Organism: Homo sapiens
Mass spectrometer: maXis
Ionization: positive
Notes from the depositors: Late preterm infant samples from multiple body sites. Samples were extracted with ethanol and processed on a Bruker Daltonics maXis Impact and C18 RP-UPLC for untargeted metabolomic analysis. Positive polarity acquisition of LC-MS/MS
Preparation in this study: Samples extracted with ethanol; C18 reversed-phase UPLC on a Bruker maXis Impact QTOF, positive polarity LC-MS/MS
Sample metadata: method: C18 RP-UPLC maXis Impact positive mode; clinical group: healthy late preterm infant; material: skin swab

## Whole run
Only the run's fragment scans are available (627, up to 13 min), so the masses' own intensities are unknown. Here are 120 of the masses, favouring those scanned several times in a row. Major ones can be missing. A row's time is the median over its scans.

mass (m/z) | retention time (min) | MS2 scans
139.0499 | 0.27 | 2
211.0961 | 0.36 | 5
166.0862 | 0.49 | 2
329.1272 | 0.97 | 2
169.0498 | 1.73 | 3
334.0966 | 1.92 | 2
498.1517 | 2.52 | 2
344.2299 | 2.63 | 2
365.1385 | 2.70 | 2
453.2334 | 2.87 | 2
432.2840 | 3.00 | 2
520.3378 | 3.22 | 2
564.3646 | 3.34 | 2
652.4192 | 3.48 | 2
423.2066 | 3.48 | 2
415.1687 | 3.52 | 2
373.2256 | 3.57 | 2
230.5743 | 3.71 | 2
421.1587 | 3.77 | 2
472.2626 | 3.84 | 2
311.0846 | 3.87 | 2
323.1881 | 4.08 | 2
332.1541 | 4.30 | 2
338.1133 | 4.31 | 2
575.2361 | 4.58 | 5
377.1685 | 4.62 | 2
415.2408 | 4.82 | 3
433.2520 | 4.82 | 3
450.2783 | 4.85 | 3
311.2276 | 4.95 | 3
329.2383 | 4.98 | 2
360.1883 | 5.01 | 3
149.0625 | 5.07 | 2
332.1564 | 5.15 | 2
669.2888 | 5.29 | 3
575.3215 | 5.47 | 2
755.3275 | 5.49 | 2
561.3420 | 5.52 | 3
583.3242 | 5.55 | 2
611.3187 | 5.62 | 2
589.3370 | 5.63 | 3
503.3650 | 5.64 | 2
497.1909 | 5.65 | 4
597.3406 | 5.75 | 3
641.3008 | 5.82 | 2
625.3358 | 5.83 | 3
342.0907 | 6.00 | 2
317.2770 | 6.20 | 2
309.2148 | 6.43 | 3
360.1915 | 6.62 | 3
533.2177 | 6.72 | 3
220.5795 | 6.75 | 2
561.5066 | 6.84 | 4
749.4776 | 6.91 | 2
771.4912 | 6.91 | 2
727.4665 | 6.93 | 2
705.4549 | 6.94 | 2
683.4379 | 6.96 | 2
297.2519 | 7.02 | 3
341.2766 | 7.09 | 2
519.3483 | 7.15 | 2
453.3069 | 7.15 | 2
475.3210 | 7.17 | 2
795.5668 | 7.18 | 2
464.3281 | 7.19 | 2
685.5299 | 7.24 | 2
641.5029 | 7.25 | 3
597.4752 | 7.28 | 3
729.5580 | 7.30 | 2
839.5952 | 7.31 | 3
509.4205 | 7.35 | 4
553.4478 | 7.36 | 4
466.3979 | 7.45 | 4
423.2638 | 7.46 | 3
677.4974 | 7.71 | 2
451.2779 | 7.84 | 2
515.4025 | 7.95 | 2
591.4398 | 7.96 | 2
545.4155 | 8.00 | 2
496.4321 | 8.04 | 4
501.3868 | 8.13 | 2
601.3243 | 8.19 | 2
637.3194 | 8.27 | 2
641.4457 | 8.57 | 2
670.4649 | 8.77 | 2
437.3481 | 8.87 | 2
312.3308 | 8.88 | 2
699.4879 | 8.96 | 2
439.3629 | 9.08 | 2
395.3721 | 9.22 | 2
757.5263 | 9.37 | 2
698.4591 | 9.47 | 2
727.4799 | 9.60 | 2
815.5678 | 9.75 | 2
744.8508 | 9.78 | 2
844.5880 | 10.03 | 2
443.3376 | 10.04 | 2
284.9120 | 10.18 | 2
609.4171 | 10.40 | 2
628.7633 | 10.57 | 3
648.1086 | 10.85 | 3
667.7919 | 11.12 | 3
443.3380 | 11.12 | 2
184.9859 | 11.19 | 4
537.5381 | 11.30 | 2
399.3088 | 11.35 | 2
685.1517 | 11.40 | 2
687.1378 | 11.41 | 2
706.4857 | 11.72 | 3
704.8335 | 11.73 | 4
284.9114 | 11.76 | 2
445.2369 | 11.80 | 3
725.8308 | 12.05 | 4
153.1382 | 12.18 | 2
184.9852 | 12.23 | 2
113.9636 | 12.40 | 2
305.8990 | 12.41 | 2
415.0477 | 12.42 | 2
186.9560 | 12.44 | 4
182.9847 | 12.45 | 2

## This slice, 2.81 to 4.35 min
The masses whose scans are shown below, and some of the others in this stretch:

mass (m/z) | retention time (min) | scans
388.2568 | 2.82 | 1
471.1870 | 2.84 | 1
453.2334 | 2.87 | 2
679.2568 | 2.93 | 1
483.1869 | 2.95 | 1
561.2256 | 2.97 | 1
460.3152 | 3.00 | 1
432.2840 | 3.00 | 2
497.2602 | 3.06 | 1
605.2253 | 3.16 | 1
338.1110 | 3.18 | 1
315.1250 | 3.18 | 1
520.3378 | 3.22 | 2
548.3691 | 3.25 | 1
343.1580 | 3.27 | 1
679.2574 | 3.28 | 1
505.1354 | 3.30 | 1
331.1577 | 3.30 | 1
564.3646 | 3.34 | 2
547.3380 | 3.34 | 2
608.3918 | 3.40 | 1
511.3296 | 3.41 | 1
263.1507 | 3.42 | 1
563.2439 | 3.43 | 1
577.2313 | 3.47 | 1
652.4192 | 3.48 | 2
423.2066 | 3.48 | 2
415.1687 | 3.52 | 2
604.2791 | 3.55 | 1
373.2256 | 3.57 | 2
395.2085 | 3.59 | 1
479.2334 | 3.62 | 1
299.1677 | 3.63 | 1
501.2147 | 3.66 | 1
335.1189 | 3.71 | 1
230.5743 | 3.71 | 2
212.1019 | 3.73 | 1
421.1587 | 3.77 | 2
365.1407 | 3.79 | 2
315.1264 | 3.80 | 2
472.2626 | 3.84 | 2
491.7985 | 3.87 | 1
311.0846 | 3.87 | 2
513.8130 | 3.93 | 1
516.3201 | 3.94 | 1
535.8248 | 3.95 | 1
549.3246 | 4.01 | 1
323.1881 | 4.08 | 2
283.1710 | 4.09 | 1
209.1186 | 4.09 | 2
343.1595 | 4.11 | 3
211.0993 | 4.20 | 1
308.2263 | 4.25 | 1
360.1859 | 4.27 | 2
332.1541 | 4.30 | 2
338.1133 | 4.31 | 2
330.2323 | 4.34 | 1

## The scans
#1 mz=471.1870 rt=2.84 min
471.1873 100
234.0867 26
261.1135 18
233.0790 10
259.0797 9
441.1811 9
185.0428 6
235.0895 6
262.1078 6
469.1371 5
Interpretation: Likely formula C20H32O11 ([M+Na]+, ion C20H32NaO11+). A better scan would help confirm this. (p = 0.87).
Ranked candidates for C20H32O11 [M+Na]+:
COc1cc(OC(CO)COC2OC(CO)C(O)C(O)C2O)c(OC)cc1CCCO 25%
COc1cc(CCCO)cc(OC)c1OC(CO)COC1OC(CO)C(O)C(O)C1O (in silico) 11%
none of these 64%

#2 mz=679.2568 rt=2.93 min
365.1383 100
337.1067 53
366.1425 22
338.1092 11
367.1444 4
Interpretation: Candidate ion formulas, none certain: C33H43O15+, score 0.32; C31H44NaO15+, score 0.10. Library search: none.

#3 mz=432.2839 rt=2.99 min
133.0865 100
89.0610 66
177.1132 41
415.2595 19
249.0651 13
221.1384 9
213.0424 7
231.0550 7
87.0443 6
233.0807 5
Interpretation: Likely Nonaethylene glycol, OCCOCCOCCOCCOCCOCCOCCOCCOCCO (C18H38O10, [M+NH4]+). (p = 0.88). Class: Organooxygen compounds.
Ranked candidates for C18H38O10 [M+NH4]+:
Nonaethylene glycol, OCCOCCOCCOCCOCCOCCOCCOCCOCCO 88%
none of these 12%
Peak assignments:
87.0443: C4H7O2+
89.0610: C4H9O2+ (*CCOCCO)
133.0865: C6H13O3+ (*CCOCCOCCO)
177.1132: C8H17O4+ (*CCOCCOCCOCCO)
221.1384: C10H21O5+ (*CCOCCOCCOCCOCCO)
415.2595: C18H39O10+ loss of NH3

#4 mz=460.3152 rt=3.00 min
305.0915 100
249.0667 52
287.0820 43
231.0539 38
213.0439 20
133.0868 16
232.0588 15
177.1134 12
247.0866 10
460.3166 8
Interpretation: Ion formula probably C20H46NO10+. A better scan would help confirm this. Much of the strong signal is not assigned to this ion.

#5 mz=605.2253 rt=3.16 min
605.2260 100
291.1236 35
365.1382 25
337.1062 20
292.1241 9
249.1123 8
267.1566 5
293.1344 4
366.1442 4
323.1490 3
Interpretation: Ion formula probably C28H38NaO13+. (p = 0.51).
Ranked candidates for C28H38O13 [M+Na]+:
Lyoniresinol 9'-glucoside, COc1cc(C2c3c(cc(OC)c(O)c3OC)CC(CO)C2COC2OC(CO)C(O)C(O)C2O)cc(OC)c1O 21%
none of these 79%
Peak assignments:
337.1062: C18H18NaO5+
605.2260: C28H38NaO13+ (precursor)

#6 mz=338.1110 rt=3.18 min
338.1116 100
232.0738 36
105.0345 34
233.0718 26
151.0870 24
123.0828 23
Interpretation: Ion formula probably C18H18NaO5+. The selected precursor is its M+1 isotope peak.

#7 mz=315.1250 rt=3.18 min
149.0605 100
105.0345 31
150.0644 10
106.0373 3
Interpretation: Likely Diethylene glycol dibenzoate, O=C(OCCOCCOC(=O)c1ccccc1)c1ccccc1 or a close isomer (C18H18O5, [M+H]+). (p = 0.89).
Ranked candidates for C18H18O5 [M+H]+:
Diethylene glycol dibenzoate, O=C(OCCOCCOC(=O)c1ccccc1)c1ccccc1 48%
none of these 52%
Peak assignments:
105.0345: C7H5O+
149.0605: C9H9O2+

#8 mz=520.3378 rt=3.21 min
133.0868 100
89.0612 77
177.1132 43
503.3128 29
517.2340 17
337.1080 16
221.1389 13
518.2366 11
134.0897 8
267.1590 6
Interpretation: Likely undecaethylene glycol, OCCOCCOCCOCCOCCOCCOCCOCCOCCOCCOCCO (C22H46O12, [M+NH4]+). (p = 0.83). Class: Organooxygen compounds.
Ranked candidates for C22H46O12 [M+NH4]+:
undecaethylene glycol, OCCOCCOCCOCCOCCOCCOCCOCCOCCOCCOCCO 83%
none of these 17%
Peak assignments:
89.0612: C4H9O2+ (*CCOCCO)
133.0868: C6H13O3+ (*CCOCCOCCO)
177.1132: C8H17O4+ (*CCOCCOCCOCCO)
221.1389: C10H21O5+ (*CCOCCOCCOCCOCCO)
267.1590: C15H23O4+
503.3128: C22H47O12+ loss of NH3

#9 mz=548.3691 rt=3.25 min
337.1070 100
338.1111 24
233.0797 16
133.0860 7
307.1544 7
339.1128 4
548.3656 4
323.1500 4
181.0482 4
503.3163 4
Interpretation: Ion formula probably C24H54NO12+. A better scan would help confirm this. Much of the strong signal is not assigned to this ion.

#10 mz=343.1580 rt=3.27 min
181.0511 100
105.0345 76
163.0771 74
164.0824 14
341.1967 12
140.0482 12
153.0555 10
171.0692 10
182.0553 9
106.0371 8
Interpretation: Ion formula probably C20H23O5+. (p = 0.70).
Ranked candidates for C20H22O5 [M+H]+:
Di(propylene glycol) dibenzoate, CC(COCC(C)OC(=O)c1ccccc1)OC(=O)c1ccccc1 13%
2-(2-benzoyloxypropoxy)propyl benzoate, CC(COC(=O)c1ccccc1)OCC(C)OC(=O)c1ccccc1 7%
none of these 80%
Peak assignments:
105.0345: C7H5O+
153.0555: C8H9O3+
163.0771: C10H11O2+
181.0511: C9H9O4+

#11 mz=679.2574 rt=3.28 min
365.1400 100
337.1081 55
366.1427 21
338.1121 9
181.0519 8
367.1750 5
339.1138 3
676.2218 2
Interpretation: Ion formula probably C38H40NaO10+. This ion alone may not settle the call. (p = 0.57).
Peak assignments:
181.0519: C9H9O4+

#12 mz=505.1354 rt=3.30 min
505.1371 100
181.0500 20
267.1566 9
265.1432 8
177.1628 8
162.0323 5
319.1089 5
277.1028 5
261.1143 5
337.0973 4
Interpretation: Likely formula C22H26O12 ([M+Na]+, ion C22H26NaO12+). (p = 0.92). Class: Tannins. A better scan would help confirm this.
Ranked candidates for C22H26O12 [M+Na]+:
COc1cc(OC2OC(COC(=O)c3cc(OC)c(O)c(OC)c3)C(O)C(O)C2O)ccc1O 22%
4-Hydroxy-2-methoxyphenol 1-O-(6-O-syringoyl)glucoside, COc1cc(O)ccc1OC1OC(COC(=O)c2cc(OC)c(O)c(OC)c2)C(O)C(O)C1O 20%
none of these 58%
Peak assignments:
181.0500: C9H9O4+
261.1143: C15H17O4+
505.1371: C22H26NaO12+ (precursor)

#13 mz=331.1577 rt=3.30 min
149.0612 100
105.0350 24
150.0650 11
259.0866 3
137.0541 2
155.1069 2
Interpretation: Likely formula C19H22O5 ([M+H]+, ion C19H23O5+). A better scan would help confirm this. (p = 0.86).
Peak assignments:
105.0350: C7H5O+
149.0612: C9H9O2+

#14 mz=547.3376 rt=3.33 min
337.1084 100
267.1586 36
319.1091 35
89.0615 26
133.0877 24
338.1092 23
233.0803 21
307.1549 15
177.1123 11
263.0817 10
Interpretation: Ion formula C24H51O13+; adduct and structure open. Much of the strong signal is not assigned to this ion.

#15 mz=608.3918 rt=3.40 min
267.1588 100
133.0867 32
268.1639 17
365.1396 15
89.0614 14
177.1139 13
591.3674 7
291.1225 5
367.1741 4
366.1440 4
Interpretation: Likely HO-PEG13-OH, OCCOCCOCCOCCOCCOCCOCCOCCOCCOCCOCCOCCOCCO (C26H54O14, [M+NH4]+). A better scan would help confirm this. (p = 0.85).
Ranked candidates for C26H54O14 [M+NH4]+:
HO-PEG13-OH, OCCOCCOCCOCCOCCOCCOCCOCCOCCOCCOCCOCCOCCO 85%
none of these 15%
Peak assignments:
89.0614: C4H9O2+ (*CCOCCO)
133.0867: C6H13O3+ (*CCOCCOCCO)
177.1139: C8H17O4+ (*CCOCCOCCOCCO)
267.1588: C15H23O4+
291.1225: C16H19O5+

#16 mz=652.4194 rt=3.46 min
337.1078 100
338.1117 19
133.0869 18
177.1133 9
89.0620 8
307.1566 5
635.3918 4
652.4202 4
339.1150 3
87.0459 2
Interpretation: Ion formula probably C28H62NO15+.

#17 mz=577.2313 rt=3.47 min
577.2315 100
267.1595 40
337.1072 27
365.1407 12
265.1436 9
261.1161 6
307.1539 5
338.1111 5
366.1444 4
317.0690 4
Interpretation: Ion formula probably C27H38NaO12+. (p = 0.58).
Ranked candidates for C27H38O12 [M+Na]+:
Ssioriside, COc1cc(CC(CO)C(COC2OCC(O)C(O)C2O)Cc2cc(OC)c(O)c(OC)c2)cc(OC)c1O 44%
none of these 56%

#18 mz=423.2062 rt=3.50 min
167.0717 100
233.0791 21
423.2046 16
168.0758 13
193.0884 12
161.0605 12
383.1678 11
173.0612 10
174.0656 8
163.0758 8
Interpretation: Tentatively 5,5'-Dimethoxysecoisolariciresinol, COc1cc(CC(CO)C(CO)Cc2cc(OC)c(O)c(OC)c2)cc(OC)c1O (C22H30O8, [M+H]+). A better scan would help confirm this. (p = 0.50).
Ranked candidates for C22H30O8 [M+H]+:
5,5'-Dimethoxysecoisolariciresinol, COc1cc(CC(CO)C(CO)Cc2cc(OC)c(O)c(OC)c2)cc(OC)c1O 50%
COc1cc(CC(O)C(O)CC(O)CCc2cc(OC)c(O)c(OC)c2)ccc1O 3%
none of these 47%
Peak assignments:
161.0605: C10H9O2+
163.0758: C10H11O2+
167.0717: C9H11O3+
173.0612: C11H9O2+
193.0884: C11H13O3+
233.0791: C13H13O4+
383.1678: C19H27O8+ loss of C3H4
423.2046: C22H31O8+ (precursor)

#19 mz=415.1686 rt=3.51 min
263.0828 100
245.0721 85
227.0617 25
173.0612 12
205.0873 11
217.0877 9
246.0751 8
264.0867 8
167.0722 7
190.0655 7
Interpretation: Likely metal adduct ion. (p = 0.81)

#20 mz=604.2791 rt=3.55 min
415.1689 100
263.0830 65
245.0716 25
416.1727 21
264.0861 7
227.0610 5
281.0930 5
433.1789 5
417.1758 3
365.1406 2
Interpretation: Ion formula probably C30H39N5NaO7+. This ion alone may not settle the call. (p = 0.73)

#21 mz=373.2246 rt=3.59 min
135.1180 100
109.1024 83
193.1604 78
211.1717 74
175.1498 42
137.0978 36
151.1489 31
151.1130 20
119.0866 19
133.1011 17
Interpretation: Likely formula C19H32O7 ([M+H]+, ion C19H33O7+). (p = 0.97). Class: Fatty Acyls.
Ranked candidates for C19H32O7 [M+H]+:
CC1=CC(=O)CC(C)(C)C1CCC(C)OC1OC(CO)C(O)C(O)C1O 12%
none of these 88%
Peak assignments:
109.1024: C8H13+
119.0866: C9H11+
133.1011: C10H13+
135.1180: C10H15+
137.0978: C9H13O+
151.1130: C10H15O+
151.1489: C11H19+
175.1498: C13H19+
193.1604: C13H21O+
211.1717: C13H23O2+

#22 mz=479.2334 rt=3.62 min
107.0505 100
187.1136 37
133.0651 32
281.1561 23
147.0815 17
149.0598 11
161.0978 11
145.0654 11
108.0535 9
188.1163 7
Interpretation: Likely formula C25H34O9 ([M+H]+, ion C25H35O9+). (p = 0.99).
Ranked candidates for C25H34O9 [M+H]+:
OCC1OC(OC(CCc2ccc(O)cc2)CC(O)CCc2ccc(O)cc2)C(O)C(O)C1O 23%
none of these 77%
Peak assignments:
107.0505: C7H7O+
133.0651: C9H9O+
145.0654: C10H9O+
147.0815: C10H11O+
149.0598: C9H9O2+
161.0978: C11H13O+
187.1136: C13H15O+
281.1561: C19H21O2+

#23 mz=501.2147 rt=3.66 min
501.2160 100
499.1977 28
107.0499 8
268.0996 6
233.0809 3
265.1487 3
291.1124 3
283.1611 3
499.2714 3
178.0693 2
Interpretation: Elutes with scan 22, and together they fit one molecule, C25H34O9, as [M+H]+ there and [M+Na]+ here. The ion is then C25H34NaO9+.

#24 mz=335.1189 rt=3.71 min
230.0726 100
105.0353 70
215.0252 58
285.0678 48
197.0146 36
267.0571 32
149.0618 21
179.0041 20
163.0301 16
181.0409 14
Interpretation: Neutral losses: C5H8 to 267.0571. Candidate ion formulas, none certain: C15H19N4O3S+, score 0.14. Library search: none.

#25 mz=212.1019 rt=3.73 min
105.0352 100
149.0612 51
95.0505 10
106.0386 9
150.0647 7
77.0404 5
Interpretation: Tentatively 2-(2-Hydroxyethoxy)ethyl benzoate, O=C(OCCOCCO)c1ccccc1 (C11H14O4, [M+H]+). (p = 0.65) Class: Benzene and substituted derivatives. The selected precursor is its M+1 isotope peak.

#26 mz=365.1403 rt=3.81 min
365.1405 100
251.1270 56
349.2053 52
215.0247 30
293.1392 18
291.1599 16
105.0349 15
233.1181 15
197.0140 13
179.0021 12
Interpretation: Ion formula probably C20H22NaO5+. A better scan would help confirm this.

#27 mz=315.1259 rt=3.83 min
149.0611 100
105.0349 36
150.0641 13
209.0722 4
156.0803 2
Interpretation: Likely Diethylene glycol dibenzoate, O=C(OCCOCCOC(=O)c1ccccc1)c1ccccc1 or a close isomer (C18H18O5, [M+H]+). (p = 0.89).
Ranked candidates for C18H18O5 [M+H]+:
Diethylene glycol dibenzoate, O=C(OCCOCCOC(=O)c1ccccc1)c1ccccc1 48%
none of these 52%
Peak assignments:
105.0349: C7H5O+
149.0611: C9H9O2+

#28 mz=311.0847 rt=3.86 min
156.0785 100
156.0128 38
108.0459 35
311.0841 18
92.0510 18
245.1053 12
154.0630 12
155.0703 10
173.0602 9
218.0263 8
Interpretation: [M+H]+ of C12H14N4O4S; a weak lead is Sulfadimethoxine, COc1cc(NS(=O)(=O)c2ccc(N)cc2)nc(OC)n1 or something close to it. A better scan would help confirm this. (p = 0.62).
Ranked candidates for C12H14N4O4S [M+H]+:
Sulfadimethoxine, COc1cc(NS(=O)(=O)c2ccc(N)cc2)nc(OC)n1 24%
Sulfadoxine, COc1ncnc(NS(=O)(=O)c2ccc(N)cc2)c1OC 7%
sulphamoprine, COc1cc(OC)nc(NS(=O)(=O)c2ccc(N)cc2)n1 3%
none of these 66%
Peak assignments:
92.0510: C6H6N+
108.0459: C6H6NO+
155.0703: C8H11O3+
156.0128: C6H6NO2S+
218.0263: C11H8NO2S+ loss of CH7N3O2
245.1053: C12H13N4O2+ loss of H2O2S
311.0841: C12H15N4O4S+ (precursor)

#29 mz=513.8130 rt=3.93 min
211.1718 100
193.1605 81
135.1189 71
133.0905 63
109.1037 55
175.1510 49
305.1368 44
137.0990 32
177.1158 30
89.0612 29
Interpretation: Low-mass fragments fit 135.1189 C10H15+, 89.0612 C4H9O2+. Often a marker: 89.0612 (polyethylene glycol unit); isomers are possible. No formula scored well. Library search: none.

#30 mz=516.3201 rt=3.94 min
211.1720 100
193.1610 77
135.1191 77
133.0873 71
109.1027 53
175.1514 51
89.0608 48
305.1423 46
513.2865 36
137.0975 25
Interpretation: Ion formula probably C26H46NO9+. A better scan would help confirm this. (p = 0.71).
Peak assignments:
89.0608: C4H9O2+
109.1027: C8H13+
133.0873: C6H13O3+
137.0975: C9H13O+
193.1610: C13H21O+
211.1720: C13H23O2+

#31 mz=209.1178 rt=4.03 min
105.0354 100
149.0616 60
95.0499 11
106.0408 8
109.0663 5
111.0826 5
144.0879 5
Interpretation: Likely formula C12H16O3 ([M+H]+, ion C12H17O3+). (p = 0.93). Class: Benzene and substituted derivatives. A better scan would help confirm this.
Ranked candidates for C12H16O3 [M+H]+:
2-propoxyethyl benzoate, CCCOCCOC(=O)c1ccccc1 30%
2-propan-2-yloxyethyl benzoate, CC(C)OCCOC(=O)c1ccccc1 8%
none of these 62%
Peak assignments:
95.0499: C6H7O+
105.0354: C7H5O+
109.0663: C7H9O+
111.0826: C7H11O+ loss of C5H6O2
149.0616: C9H9O2+ loss of C3H8O

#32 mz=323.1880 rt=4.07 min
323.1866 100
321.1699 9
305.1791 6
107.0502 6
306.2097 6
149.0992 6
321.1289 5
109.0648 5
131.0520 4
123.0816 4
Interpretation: Ion formula probably C18H27O5+. A better scan would help confirm this.

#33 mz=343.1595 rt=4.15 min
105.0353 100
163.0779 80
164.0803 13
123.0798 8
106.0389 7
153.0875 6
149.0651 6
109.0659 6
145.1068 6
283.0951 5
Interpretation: Ion formula probably C18H20FN4O2+. A better scan would help confirm this. (p = 0.67).
Peak assignments:
123.0798: C8H11O+
145.1068: C5H13N4O+

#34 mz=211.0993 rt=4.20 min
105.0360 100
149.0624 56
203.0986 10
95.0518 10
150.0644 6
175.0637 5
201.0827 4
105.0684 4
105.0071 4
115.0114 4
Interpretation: Ion formula probably C11H15O4+. A better scan would help confirm this. Much of the strong signal is not assigned to this ion.

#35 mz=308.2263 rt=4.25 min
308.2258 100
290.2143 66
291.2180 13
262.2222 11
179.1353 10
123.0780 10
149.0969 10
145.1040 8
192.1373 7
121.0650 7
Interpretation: Ion formula probably C15H34NO3S+. (p = 0.63).
Peak assignments:
121.0650: C8H9O+
145.1040: C8H17S+
149.0969: C10H13O+
262.2222: C14H32NOS+ loss of CH2O2
290.2143: C15H32NO2S+ loss of H2O
308.2258: C15H34NO3S+ (precursor)

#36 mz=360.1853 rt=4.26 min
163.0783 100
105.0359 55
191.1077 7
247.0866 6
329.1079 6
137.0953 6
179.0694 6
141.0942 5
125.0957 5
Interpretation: Ion formula probably C20H26NO5+. A better scan would help confirm this. Much of the strong signal is not assigned to this ion.

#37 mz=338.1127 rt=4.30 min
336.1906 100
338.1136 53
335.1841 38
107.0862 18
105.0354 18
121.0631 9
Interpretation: Ion formula probably C18H18NaO5+. The selected precursor is its M+1 isotope peak.

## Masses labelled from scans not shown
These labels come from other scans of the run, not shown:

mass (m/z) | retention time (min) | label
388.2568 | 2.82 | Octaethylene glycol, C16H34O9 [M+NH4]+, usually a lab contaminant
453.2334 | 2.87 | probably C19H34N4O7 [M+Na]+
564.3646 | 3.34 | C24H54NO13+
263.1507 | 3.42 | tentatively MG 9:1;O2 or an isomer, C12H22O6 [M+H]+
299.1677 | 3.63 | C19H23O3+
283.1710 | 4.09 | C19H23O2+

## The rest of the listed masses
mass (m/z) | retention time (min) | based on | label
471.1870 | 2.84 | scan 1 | probably C20H32O11 [M+Na]+
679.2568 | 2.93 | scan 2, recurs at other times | not assigned (perhaps background, or a peak's tail)
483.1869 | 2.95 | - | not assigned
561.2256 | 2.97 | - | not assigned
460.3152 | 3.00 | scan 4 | tentatively C20H46NO10+ (the spectrum may be mixed)
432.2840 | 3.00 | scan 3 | likely Nonaethylene glycol, C18H38O10 [M+NH4]+, usually a lab contaminant
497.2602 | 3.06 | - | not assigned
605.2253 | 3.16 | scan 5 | tentatively C28H38NaO13+
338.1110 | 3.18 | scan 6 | perhaps an isotope peak of C18H18NaO5+
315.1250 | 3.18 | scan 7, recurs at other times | likely Diethylene glycol dibenzoate or an isomer, C18H18O5 [M+H]+, usually a lab contaminant (perhaps background, or a peak's tail)
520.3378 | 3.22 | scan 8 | likely undecaethylene glycol, C22H46O12 [M+NH4]+, usually a lab contaminant
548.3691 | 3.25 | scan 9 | tentatively C24H54NO12+ (the spectrum may be mixed)
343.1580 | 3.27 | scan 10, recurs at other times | tentatively C20H23O5+ (perhaps background, or a peak's tail)
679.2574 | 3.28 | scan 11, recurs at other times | tentatively C38H40NaO10+ (perhaps background, or a peak's tail)
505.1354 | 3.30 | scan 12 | probably C22H26O12 [M+Na]+
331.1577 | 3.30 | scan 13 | probably C19H22O5 [M+H]+
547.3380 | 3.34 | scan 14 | probably C24H51O13+ (the spectrum may be mixed)
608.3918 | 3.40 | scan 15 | likely HO-PEG13-OH, C26H54O14 [M+NH4]+, usually a lab contaminant
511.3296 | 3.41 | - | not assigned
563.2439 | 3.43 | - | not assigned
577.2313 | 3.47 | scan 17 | tentatively C27H38NaO12+
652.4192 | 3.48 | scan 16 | tentatively C28H62NO15+
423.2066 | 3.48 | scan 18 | tentatively 5,5'-Dimethoxysecoisolariciresinol, C22H30O8 [M+H]+
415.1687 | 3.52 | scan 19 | probably a metal adduct ion
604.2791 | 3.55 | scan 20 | tentatively C30H39N5NaO7+
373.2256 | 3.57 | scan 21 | probably C19H32O7 [M+H]+
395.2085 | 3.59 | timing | probably [M+Na]+ of the molecule that gives 373.2256 (C19H32O7)
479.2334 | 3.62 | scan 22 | probably C25H34O9 [M+H]+
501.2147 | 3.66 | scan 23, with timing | probably [M+Na]+ of the molecule that gives 479.2334 (C25H34O9)
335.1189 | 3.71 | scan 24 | not assigned
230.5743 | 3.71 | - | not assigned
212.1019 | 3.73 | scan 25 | perhaps an isotope peak of C11H15O4+
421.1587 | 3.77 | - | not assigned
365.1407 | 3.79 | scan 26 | tentatively C20H22NaO5+
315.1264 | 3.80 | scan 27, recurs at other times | likely Diethylene glycol dibenzoate or an isomer, C18H18O5 [M+H]+, usually a lab contaminant (perhaps background, or a peak's tail)
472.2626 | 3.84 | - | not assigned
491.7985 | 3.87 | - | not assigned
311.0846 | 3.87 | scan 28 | tentatively Sulfadimethoxine or an isomer, C12H14N4O4S [M+H]+, often an added standard
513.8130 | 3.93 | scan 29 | not assigned
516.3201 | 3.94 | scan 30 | tentatively C26H46NO9+
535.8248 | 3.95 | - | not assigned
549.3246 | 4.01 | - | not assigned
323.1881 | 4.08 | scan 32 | tentatively C18H27O5+
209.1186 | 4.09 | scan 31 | probably C12H16O3 [M+H]+
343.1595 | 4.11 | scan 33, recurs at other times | tentatively C18H20FN4O2+ (perhaps background, or a peak's tail)
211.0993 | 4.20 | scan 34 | tentatively C11H15O4+ (the spectrum may be mixed)
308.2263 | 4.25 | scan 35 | tentatively C15H34NO3S+
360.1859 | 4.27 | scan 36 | tentatively C20H26NO5+ (the spectrum may be mixed)
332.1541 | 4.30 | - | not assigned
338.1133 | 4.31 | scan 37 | perhaps an isotope peak of C18H18NaO5+
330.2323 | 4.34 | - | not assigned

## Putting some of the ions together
- At 3.57 min, 2 masses probably come from one molecule, C19H32O7: 373.2256 [M+H]+ and 395.2085 [M+Na]+.
- At 3.62 min, 2 masses probably come from one molecule, C25H34O9: 479.2334 [M+H]+ and 501.2147 [M+Na]+.